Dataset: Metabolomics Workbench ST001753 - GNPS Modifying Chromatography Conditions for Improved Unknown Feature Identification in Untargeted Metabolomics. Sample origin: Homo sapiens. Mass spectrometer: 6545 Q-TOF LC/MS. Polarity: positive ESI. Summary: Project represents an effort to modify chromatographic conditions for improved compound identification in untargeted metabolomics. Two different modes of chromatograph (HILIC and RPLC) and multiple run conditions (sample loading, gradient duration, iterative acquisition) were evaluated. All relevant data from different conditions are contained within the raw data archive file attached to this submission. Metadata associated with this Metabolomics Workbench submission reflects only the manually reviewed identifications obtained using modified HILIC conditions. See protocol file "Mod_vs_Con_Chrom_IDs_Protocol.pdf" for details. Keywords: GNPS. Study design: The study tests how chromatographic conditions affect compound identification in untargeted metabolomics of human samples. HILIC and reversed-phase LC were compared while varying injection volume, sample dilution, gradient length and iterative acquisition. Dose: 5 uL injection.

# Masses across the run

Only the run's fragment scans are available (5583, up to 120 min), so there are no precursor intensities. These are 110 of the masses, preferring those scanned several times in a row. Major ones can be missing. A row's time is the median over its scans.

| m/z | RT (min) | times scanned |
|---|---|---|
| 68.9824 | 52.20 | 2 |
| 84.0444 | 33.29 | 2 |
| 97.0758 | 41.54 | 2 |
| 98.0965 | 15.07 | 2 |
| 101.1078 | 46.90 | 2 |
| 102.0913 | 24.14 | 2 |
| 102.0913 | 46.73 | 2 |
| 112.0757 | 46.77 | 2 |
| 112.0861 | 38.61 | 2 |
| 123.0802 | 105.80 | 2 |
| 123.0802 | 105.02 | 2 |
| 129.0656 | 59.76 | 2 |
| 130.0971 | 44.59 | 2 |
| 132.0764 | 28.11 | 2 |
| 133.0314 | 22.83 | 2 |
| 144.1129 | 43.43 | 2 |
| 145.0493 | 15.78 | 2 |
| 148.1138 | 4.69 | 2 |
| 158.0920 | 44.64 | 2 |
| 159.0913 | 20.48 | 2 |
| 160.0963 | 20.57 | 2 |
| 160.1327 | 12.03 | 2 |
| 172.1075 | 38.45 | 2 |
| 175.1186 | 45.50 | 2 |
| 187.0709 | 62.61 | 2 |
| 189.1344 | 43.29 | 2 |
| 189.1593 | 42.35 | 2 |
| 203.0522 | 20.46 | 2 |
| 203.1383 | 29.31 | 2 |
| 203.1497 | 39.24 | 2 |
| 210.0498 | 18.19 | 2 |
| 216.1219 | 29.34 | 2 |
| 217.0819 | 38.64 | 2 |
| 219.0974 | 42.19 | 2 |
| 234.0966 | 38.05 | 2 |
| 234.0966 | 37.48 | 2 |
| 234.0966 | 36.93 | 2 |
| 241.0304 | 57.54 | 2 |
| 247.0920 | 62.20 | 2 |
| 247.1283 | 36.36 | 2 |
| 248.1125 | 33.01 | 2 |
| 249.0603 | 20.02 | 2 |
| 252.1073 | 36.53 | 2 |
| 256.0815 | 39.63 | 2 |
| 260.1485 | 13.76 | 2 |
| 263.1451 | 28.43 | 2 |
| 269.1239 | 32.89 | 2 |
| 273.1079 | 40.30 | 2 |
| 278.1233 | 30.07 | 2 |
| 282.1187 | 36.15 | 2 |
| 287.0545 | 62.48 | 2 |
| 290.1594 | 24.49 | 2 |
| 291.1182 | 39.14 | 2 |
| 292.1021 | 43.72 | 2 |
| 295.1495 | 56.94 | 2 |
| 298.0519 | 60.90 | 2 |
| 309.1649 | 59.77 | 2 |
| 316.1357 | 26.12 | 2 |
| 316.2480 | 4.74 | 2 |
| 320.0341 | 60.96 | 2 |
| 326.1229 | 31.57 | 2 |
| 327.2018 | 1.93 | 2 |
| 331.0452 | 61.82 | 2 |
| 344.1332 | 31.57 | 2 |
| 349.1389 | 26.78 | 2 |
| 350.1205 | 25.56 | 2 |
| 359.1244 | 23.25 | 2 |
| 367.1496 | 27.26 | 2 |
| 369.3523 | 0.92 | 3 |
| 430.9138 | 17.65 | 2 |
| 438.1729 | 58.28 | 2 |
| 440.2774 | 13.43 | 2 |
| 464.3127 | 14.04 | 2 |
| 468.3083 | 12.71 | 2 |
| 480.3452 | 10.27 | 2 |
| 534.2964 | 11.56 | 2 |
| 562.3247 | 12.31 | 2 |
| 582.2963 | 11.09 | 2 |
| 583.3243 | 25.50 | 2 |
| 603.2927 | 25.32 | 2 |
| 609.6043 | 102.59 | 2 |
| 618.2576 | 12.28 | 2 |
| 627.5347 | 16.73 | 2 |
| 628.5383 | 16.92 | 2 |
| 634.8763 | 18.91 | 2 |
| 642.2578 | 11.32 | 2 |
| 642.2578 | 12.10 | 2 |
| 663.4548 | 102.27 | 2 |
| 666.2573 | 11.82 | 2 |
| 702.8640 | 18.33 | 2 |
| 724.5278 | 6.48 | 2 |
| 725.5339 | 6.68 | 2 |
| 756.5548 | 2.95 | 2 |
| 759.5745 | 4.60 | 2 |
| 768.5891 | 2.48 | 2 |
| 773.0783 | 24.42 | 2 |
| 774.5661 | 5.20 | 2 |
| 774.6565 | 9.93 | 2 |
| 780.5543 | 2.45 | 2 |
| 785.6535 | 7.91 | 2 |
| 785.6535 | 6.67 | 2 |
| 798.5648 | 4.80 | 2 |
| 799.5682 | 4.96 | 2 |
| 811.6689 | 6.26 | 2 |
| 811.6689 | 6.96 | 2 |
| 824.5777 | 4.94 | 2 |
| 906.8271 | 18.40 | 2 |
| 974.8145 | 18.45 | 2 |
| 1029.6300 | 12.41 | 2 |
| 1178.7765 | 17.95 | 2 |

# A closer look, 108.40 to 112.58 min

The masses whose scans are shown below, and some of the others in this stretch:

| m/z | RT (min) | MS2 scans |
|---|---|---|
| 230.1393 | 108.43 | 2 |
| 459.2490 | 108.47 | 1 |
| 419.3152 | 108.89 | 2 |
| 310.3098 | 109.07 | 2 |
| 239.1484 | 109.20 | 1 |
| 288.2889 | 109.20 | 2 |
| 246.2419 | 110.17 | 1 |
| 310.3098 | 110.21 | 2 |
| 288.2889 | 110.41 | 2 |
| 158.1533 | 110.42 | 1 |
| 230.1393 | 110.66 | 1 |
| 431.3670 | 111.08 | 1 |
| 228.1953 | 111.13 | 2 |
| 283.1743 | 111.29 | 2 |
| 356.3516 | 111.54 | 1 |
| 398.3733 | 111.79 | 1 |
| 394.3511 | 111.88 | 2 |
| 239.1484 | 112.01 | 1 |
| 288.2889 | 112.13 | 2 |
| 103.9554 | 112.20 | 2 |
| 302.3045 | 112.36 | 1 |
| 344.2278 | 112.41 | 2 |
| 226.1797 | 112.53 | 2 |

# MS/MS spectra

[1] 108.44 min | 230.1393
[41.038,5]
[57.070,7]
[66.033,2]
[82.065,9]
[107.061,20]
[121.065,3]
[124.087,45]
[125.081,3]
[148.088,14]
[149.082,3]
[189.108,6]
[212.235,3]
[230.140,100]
Ion formula C12H16N5+; adduct and structure open. A better scan would help confirm this. Confidence 0.98.
Peaks: 57.070 C4H9+; 66.033 C4H4N+; 82.065 C5H8N+; 124.087 C6H10N3+; 149.082 C7H9N4+; 230.140 C12H16N5+ (precursor)

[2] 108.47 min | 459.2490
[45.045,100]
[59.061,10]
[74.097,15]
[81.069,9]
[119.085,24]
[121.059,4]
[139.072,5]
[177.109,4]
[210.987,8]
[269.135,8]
Small ions: 119.085 C9H11+, 81.069 C6H9+, 74.097 C4H12N+. No confident formula. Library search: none.

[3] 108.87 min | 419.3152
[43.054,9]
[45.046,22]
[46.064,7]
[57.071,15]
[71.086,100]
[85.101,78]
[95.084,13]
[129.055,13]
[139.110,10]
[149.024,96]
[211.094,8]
Tentative formulas, best first: C26H43O4+ 0.79. Top candidate: [M+H]+ of C26H42O4. If C26H43O4+: fragments: 149.024 C8H5O3+, 129.055 C6H9O3+, 85.101 C6H13+, 71.086 C5H11+, 43.054 C3H7+. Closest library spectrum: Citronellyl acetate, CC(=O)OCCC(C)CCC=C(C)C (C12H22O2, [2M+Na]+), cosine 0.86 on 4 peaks; too weak to name it.

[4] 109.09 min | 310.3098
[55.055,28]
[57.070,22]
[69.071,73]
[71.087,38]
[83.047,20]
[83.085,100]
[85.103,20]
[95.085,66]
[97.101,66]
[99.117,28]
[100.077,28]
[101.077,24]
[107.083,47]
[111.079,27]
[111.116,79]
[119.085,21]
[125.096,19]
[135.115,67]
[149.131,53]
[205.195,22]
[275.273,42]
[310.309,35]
Ion formula C20H40NO+; adduct and structure open. Confidence 0.99.
Peaks: 55.055 C4H7+; 57.070 C4H9+; 69.071 C5H9+; 83.085 C6H11+; 95.085 C7H11+; 97.101 C7H13+; 99.117 C7H15+; 111.079 C7H11O+; 111.116 C8H15+; 119.085 C9H11+; 125.096 C8H13O+; 275.273 C20H35+; 310.309 C20H40NO+ (precursor)

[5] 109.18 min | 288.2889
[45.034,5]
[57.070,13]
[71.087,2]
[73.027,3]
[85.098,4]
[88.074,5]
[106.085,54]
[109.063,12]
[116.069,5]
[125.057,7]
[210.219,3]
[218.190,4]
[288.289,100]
Best ion formula, uncertain: C17H38NO2+.

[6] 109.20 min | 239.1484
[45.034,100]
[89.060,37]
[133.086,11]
[M+H]+ of C10H22O6; probably pentaethylene glycol, OCCOCCOCCOCCOCCO or a near isomer. Confidence 0.80. Likely class: Organooxygen compounds.
Possible structures for C10H22O6 [M+H]+ (probability): pentaethylene glycol, OCCOCCOCCOCCOCCO 33%; other 67%
Peaks: 45.034 C2H5O+; 89.060 C4H9O2+; 133.086 C6H13O3+

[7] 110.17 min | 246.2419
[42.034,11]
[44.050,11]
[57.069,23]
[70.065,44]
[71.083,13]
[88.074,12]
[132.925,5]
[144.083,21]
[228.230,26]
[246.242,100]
Ion C14H32NO2+, likely [M+H]+ of C14H31NO2; structure open. Confidence 0.93.
Possible structures (probability): 2-[decyl(2-hydroxyethyl)amino]ethanol, CCCCCCCCCCN(CCO)CCO as [M+H]+ 34%; Myristic acid, CCCCCCCCCCCCCC(=O)O as [M+NH4]+ 8%; other 58%
Peaks: 42.034 C2H4N+; 44.050 C2H6N+; 57.069 C4H9+; 70.065 C4H8N+; 246.242 C14H32NO2+ (precursor)

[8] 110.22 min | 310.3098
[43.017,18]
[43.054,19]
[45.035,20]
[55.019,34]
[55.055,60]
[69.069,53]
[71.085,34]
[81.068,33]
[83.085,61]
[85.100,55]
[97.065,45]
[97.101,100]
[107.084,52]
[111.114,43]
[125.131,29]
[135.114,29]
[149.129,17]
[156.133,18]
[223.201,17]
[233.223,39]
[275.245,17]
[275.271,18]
Ion formula C20H40NO+; adduct and structure open. Confidence 0.96.
Peaks: 43.017 C2H3O+; 43.054 C3H7+; 55.019 C3H3O+; 55.055 C4H7+; 69.069 C5H9+; 71.085 C5H11+; 83.085 C6H11+; 85.100 C6H13+; 97.065 C6H9O+; 97.101 C7H13+; 125.131 C9H17+

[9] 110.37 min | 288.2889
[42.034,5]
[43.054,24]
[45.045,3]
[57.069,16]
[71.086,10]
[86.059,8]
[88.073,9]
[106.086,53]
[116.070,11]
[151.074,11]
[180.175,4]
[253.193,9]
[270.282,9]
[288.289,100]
Ion formula C17H38NO2+; adduct and structure open. Confidence 1.00.
Peaks: 43.054 C3H7+; 57.069 C4H9+; 71.086 C5H11+; 288.289 C17H38NO2+ (precursor)

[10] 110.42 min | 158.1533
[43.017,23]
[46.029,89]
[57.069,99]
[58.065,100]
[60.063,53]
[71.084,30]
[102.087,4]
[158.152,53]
Tentative formulas, best first: C9H20NO+ 0.74. Top candidate: [M+H]+ of C9H19NO. If C9H20NO+: assigned product ions: 58.065 C3H8N+, 57.069 C4H9+, 46.029 CH4NO+, 43.017 C2H3O+. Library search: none.

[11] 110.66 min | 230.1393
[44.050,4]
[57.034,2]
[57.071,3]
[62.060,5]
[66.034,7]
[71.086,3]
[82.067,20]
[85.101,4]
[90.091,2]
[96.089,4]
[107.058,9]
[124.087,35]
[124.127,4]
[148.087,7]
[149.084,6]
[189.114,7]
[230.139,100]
Best ion formula, uncertain: C12H16N5+. Confidence 0.62.
Peaks: 44.050 C2H6N+; 57.071 C4H9+; 66.034 C4H4N+; 71.086 C5H11+; 85.101 C6H13+; 124.087 C6H10N3+; 148.087 C8H10N3+; 189.114 C10H13N4+; 230.139 C12H16N5+ (precursor)

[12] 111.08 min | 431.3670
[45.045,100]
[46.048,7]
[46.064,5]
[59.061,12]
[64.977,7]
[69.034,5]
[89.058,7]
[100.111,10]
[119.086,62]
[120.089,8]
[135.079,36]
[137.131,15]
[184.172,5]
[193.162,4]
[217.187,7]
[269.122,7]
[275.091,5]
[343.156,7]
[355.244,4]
Small ions: 119.086 C9H11+, 59.061 C2H7N2+, 46.064 C2H8N+. No confident formula. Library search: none.

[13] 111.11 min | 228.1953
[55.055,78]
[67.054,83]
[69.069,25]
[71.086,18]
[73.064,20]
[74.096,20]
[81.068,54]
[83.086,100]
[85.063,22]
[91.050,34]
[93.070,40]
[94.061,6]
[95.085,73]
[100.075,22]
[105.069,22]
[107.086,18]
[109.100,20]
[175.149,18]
Ion C13H26NO2+, likely [M+H]+ of C13H25NO2; structure open. Confidence 0.77. Likely class: Fatty Acyls.
Peaks: 55.055 C4H7+; 67.054 C5H7+; 69.069 C5H9+; 71.086 C5H11+; 73.064 C4H9O+; 74.096 C4H12N+; 83.086 C6H11+; 93.070 C7H9+; 95.085 C7H11+; 100.075 C5H10NO+; 105.069 C8H9+; 107.086 C8H11+; 109.100 C8H13+

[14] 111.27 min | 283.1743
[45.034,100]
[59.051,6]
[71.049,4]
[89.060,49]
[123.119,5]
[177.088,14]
Best ion formula, uncertain: C12H27O7+. Another ion of the same compound would help confirm this. Confidence 0.83.
Peaks: 45.034 C2H5O+; 71.049 C4H7O+; 89.060 C4H9O2+

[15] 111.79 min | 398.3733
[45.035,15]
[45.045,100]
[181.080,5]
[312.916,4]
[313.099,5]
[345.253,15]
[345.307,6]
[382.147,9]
Tentative formulas, best first: C23H48N3O2+ 0.10. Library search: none.

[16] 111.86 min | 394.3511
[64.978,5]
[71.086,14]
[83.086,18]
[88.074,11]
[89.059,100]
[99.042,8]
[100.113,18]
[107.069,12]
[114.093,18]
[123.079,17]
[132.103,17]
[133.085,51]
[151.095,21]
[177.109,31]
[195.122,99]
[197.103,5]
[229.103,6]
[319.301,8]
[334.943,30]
Ion C21H48NO5+, likely [M+NH4]+ of C21H44O5; structure open. A better scan would help confirm this. Confidence 0.71.
Possible structures for C21H44O5 [M+NH4]+ (probability): 2-[2-[2-(2-tridecoxyethoxy)ethoxy]ethoxy]ethanol, CCCCCCCCCCCCCOCCOCCOCCOCCO 31%; other 69%
Peaks: 71.086 C5H11+; 83.086 C6H11+; 107.069 C4H11O3+; 195.122 C8H19O5+

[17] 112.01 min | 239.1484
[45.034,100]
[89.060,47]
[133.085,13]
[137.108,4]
[M+H]+ of C10H22O6; probably pentaethylene glycol, OCCOCCOCCOCCOCCO or a near isomer. Confidence 0.80. Likely class: Organooxygen compounds.
Possible structures for C10H22O6 [M+H]+ (probability): pentaethylene glycol, OCCOCCOCCOCCOCCO 33%; other 67%
Peaks: 45.034 C2H5O+; 89.060 C4H9O2+; 133.085 C6H13O3+

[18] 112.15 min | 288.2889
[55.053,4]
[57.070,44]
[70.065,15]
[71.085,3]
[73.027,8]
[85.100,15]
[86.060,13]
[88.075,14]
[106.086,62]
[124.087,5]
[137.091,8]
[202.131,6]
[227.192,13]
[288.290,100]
Ion formula C17H38NO2+; adduct and structure open. Confidence 1.00.
Peaks: 55.053 C4H7+; 57.070 C4H9+; 71.085 C5H11+; 288.290 C17H38NO2+ (precursor)

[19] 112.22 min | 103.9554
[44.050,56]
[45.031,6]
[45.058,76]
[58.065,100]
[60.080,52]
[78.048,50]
No confident formula. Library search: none.

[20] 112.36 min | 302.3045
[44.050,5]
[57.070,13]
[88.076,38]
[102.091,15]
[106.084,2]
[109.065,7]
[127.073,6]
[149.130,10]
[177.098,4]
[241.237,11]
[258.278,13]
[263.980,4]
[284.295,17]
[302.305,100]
Ion formula C18H40NO2+; adduct and structure open. Confidence 1.00.
Peaks: 44.050 C2H6N+; 57.070 C4H9+; 88.076 C4H10NO+; 102.091 C5H12NO+; 258.278 C16H36NO+; 284.295 C18H38NO+; 302.305 C18H40NO2+ (precursor)

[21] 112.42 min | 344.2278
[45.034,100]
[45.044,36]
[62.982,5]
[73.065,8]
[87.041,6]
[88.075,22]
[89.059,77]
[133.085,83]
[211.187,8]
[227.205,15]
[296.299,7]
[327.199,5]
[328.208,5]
Ion formula C14H34NO8+; adduct and structure open. Confidence 0.99.
Peaks: 45.034 C2H5O+; 73.065 C4H9O+; 89.059 C4H9O2+; 133.085 C6H13O3+; 327.199 C14H31O8+

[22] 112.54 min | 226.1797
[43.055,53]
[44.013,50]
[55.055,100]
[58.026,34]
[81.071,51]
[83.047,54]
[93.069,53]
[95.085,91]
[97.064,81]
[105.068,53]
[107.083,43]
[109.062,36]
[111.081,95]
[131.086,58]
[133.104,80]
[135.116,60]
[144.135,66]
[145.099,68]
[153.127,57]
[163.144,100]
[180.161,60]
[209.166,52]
Best ion formula, uncertain: C13H24NO2+.

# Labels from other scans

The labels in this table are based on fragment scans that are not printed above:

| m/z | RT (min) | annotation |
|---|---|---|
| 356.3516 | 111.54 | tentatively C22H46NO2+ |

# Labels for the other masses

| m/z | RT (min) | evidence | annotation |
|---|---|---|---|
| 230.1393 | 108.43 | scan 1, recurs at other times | probably C12H16N5+ (perhaps background, or a peak's tail) |
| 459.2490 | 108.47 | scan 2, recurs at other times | unassigned (perhaps background, or a peak's tail) |
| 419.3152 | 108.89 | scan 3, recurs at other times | unassigned (perhaps background, or a peak's tail) |
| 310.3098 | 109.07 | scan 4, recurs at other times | C20H40NO+ (perhaps background, or a peak's tail) |
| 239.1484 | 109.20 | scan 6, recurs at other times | likely pentaethylene glycol or an isomer, C10H22O6 [M+H]+, usually a lab contaminant (perhaps background, or a peak's tail) |
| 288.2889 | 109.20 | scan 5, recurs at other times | tentatively C17H38NO2+ (perhaps background, or a peak's tail) |
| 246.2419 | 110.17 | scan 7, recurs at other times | probably C14H31NO2 [M+H]+ (perhaps background, or a peak's tail) |
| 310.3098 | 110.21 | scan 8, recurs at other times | C20H40NO+ (perhaps background, or a peak's tail) |
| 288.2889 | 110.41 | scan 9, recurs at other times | C17H38NO2+ (perhaps background, or a peak's tail) |
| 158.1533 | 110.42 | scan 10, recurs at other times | unassigned (perhaps background, or a peak's tail) |
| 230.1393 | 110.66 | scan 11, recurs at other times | tentatively C12H16N5+ (perhaps background, or a peak's tail) |
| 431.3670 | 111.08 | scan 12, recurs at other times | unassigned (perhaps background, or a peak's tail) |
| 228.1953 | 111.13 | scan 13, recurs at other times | probably C13H25NO2 [M+H]+ (perhaps background, or a peak's tail) |
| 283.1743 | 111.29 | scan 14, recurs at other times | tentatively C12H27O7+ (perhaps background, or a peak's tail) |
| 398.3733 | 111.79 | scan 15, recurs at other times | unassigned (perhaps background, or a peak's tail) |
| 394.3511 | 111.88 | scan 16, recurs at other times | probably C21H44O5 [M+NH4]+ (perhaps background, or a peak's tail) |
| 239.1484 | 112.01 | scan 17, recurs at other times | likely pentaethylene glycol or an isomer, C10H22O6 [M+H]+, usually a lab contaminant (perhaps background, or a peak's tail) |
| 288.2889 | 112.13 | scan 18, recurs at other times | C17H38NO2+ (perhaps background, or a peak's tail) |
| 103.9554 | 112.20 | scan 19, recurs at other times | unassigned (perhaps background, or a peak's tail) |
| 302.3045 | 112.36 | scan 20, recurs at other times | C18H40NO2+ (perhaps background, or a peak's tail) |
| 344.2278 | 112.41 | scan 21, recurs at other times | C14H34NO8+ (perhaps background, or a peak's tail) |
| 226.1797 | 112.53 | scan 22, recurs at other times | tentatively C13H24NO2+ (perhaps background, or a peak's tail) |